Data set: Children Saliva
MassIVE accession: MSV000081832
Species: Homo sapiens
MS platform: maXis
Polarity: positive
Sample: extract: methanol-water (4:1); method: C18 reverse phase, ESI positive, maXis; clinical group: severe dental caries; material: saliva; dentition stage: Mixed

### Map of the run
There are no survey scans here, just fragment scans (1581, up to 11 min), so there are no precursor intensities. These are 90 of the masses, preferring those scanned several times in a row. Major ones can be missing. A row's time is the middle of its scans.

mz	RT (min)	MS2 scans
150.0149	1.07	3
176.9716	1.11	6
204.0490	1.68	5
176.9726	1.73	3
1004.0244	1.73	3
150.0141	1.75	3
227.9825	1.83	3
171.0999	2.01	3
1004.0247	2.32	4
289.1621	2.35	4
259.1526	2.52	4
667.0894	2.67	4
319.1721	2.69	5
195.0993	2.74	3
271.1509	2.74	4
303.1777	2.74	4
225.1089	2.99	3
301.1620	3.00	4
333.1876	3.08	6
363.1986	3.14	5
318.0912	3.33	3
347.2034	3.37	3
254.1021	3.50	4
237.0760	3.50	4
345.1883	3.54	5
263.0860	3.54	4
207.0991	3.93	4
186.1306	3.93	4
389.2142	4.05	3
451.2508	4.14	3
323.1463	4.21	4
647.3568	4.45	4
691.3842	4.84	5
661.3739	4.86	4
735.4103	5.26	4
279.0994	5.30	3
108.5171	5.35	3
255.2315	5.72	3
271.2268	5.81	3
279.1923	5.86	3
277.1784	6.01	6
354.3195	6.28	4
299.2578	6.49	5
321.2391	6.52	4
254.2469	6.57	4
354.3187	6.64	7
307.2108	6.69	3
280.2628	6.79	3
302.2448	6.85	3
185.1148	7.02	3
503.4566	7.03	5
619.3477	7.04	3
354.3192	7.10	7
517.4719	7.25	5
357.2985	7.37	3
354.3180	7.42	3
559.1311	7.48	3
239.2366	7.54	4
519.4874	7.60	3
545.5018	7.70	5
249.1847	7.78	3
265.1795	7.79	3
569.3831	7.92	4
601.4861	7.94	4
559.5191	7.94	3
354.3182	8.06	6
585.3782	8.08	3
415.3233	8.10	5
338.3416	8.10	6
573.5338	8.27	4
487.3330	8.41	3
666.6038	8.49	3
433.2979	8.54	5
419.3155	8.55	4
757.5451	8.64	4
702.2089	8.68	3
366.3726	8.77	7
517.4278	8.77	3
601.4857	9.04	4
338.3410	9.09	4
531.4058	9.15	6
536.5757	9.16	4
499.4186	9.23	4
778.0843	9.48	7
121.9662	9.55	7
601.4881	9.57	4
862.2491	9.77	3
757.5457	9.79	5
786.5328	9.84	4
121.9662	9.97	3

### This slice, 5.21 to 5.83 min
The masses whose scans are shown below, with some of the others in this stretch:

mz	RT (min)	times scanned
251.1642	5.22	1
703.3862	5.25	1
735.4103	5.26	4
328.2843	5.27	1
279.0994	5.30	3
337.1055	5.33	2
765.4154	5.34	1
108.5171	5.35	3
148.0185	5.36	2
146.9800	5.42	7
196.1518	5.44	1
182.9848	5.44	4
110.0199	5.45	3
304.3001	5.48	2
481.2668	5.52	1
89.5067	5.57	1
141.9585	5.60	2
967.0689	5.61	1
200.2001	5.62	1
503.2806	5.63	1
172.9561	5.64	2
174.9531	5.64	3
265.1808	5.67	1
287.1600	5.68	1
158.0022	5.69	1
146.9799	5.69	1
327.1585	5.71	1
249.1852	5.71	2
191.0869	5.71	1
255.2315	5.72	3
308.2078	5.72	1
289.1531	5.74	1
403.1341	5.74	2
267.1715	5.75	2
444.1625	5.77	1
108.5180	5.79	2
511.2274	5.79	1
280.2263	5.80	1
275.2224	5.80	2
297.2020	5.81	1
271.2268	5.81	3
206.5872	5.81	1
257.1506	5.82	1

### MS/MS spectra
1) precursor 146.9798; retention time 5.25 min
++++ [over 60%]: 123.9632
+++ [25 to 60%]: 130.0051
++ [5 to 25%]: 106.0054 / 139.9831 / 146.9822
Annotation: Likely inorganic or metal-containing ion. A better scan would help confirm this.

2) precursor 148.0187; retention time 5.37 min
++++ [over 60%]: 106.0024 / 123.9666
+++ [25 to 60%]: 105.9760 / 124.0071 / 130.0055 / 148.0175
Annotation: Likely inorganic or metal-containing ion. A better scan would help confirm this.

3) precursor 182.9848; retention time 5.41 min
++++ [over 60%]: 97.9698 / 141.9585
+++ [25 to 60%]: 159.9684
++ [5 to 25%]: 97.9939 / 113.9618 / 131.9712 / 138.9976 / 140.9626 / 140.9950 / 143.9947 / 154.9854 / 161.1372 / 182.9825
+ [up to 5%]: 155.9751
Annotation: Likely inorganic or metal-containing ion.

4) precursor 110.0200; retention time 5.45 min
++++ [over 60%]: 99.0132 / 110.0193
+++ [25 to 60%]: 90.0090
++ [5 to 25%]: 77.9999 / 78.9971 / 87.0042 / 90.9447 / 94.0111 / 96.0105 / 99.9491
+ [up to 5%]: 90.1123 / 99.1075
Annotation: Likely inorganic or metal-containing ion. A better scan would help confirm this.

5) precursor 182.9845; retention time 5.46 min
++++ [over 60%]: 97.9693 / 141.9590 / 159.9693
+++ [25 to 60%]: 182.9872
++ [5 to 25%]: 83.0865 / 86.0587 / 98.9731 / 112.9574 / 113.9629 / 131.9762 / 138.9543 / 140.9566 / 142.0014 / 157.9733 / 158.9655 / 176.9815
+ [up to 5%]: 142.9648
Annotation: Probably not a sample metabolite as such: iron adduct ion, FeC5H7N2O2+.

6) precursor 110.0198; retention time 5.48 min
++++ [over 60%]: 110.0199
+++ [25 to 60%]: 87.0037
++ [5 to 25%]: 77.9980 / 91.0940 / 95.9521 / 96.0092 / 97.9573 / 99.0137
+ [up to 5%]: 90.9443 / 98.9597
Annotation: Likely inorganic or metal-containing ion. A better scan would help confirm this.

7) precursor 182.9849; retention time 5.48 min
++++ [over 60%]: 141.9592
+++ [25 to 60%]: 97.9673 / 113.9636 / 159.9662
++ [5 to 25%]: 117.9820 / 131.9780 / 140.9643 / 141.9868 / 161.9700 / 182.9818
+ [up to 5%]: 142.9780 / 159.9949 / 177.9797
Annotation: Likely inorganic or metal-containing ion.

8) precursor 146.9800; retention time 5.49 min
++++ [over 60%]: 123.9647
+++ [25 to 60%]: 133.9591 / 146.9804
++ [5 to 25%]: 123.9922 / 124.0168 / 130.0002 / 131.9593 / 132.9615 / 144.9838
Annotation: Likely inorganic or metal-containing ion. A better scan would help confirm this.

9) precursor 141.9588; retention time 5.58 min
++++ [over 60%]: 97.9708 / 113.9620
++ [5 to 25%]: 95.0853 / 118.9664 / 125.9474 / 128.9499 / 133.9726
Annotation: Likely inorganic or metal-containing ion.

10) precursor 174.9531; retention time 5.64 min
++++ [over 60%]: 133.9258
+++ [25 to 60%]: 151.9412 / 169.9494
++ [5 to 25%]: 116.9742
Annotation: Likely inorganic or metal-containing ion.

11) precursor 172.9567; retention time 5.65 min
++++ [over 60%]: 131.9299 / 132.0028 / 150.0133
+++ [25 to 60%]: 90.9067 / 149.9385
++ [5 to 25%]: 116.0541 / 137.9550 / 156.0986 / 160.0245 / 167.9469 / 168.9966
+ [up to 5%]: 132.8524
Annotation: Likely inorganic or metal-containing ion. A better scan would help confirm this.

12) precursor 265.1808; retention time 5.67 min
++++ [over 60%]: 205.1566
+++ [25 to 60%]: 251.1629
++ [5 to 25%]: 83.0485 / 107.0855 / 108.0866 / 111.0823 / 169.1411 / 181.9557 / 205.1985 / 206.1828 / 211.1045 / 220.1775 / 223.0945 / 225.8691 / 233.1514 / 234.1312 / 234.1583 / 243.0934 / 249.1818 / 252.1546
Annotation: Tentative composition C16H25O3+.

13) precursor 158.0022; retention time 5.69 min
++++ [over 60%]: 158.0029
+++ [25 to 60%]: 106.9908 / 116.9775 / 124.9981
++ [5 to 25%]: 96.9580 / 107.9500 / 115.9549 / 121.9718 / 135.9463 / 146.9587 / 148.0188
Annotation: Likely inorganic or metal-containing ion. A better scan would help confirm this.

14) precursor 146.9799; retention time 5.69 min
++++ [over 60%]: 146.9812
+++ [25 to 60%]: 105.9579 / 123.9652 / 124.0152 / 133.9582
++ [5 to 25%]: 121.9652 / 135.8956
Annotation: Likely inorganic or metal-containing ion.

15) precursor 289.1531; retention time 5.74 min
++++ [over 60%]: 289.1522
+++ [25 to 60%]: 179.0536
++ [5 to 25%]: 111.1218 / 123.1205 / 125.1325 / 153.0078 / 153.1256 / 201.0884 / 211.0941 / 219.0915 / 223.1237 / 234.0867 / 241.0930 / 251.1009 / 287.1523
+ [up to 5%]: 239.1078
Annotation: Tentative composition C12H27NaO4P+. Another ion of the same compound would help confirm this.

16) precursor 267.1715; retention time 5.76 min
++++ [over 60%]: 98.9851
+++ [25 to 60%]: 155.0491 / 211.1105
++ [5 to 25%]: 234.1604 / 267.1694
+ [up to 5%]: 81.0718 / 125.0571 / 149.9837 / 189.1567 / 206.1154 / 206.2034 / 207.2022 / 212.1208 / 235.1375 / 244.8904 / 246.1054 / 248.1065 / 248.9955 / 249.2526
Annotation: Tentative composition C12H28O4P+. A better scan would help confirm this.
Chance of each structure for C12H27O4P [M+H]+: 22% Tributyl phosphate, CCCCOP(=O)(OCCCC)OCCCC; 78% other
Annotated peaks: 267.1694 = C12H28O4P+ precursor; 211.1105 = C8H20O4P+ (loss of C4H8); 98.9851 = H4O4P+

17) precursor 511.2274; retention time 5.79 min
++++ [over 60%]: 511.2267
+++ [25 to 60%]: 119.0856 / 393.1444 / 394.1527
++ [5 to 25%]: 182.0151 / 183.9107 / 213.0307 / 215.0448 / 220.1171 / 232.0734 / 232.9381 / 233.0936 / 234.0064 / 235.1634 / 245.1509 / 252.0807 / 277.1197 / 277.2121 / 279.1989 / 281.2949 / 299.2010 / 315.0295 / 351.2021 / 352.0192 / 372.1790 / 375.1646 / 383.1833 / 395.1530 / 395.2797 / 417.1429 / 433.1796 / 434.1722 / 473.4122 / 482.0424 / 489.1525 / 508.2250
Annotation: Tentative composition C29H36O6P+. A better scan would help confirm this.

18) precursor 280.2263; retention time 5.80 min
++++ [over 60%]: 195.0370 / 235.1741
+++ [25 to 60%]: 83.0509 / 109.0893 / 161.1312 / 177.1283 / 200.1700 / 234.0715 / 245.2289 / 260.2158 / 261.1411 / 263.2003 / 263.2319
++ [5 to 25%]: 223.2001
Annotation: Tentative composition C17H30NO2+. A better scan would help confirm this.

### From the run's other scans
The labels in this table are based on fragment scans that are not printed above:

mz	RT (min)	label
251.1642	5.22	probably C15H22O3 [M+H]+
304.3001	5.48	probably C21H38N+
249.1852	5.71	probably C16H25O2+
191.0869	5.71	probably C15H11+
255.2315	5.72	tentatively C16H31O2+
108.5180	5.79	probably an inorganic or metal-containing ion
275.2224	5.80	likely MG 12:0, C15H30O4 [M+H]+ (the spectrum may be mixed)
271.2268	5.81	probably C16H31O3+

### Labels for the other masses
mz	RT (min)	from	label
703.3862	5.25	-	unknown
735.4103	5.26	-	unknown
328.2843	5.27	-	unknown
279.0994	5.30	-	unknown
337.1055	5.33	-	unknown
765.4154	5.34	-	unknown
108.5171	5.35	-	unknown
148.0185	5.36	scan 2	probably an inorganic or metal-containing ion
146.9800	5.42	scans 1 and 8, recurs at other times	probably an inorganic or metal-containing ion (perhaps background, or a peak's tail)
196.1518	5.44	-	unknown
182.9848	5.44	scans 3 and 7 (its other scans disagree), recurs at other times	probably an inorganic or metal-containing ion (perhaps background, or a peak's tail)
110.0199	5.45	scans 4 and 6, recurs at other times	probably an inorganic or metal-containing ion (perhaps background, or a peak's tail)
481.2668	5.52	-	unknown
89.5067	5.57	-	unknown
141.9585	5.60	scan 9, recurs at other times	probably an inorganic or metal-containing ion (perhaps background, or a peak's tail)
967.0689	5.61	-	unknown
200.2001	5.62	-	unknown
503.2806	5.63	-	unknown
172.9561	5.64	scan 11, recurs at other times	probably an inorganic or metal-containing ion (perhaps background, or a peak's tail)
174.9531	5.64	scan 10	probably an inorganic or metal-containing ion
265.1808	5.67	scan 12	tentatively C16H25O3+
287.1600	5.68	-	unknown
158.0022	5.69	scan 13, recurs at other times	probably an inorganic or metal-containing ion (perhaps background, or a peak's tail)
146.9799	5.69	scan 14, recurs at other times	probably an inorganic or metal-containing ion (perhaps background, or a peak's tail)
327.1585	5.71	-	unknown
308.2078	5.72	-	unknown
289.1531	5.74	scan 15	tentatively C12H27NaO4P+
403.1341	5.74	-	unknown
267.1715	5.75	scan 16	tentatively C12H28O4P+
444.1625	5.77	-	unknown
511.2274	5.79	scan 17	tentatively C29H36O6P+
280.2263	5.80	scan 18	tentatively C17H30NO2+
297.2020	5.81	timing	probably [M+Na]+ of the molecule that gives 275.2224 (likely MG 12:0)
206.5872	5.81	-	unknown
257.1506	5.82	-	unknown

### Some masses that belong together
- At 5.80 min, 2 masses probably come from one molecule, likely MG 12:0 (C15H30O4): 275.2224 [M+H]+ and 297.2020 [M+Na]+.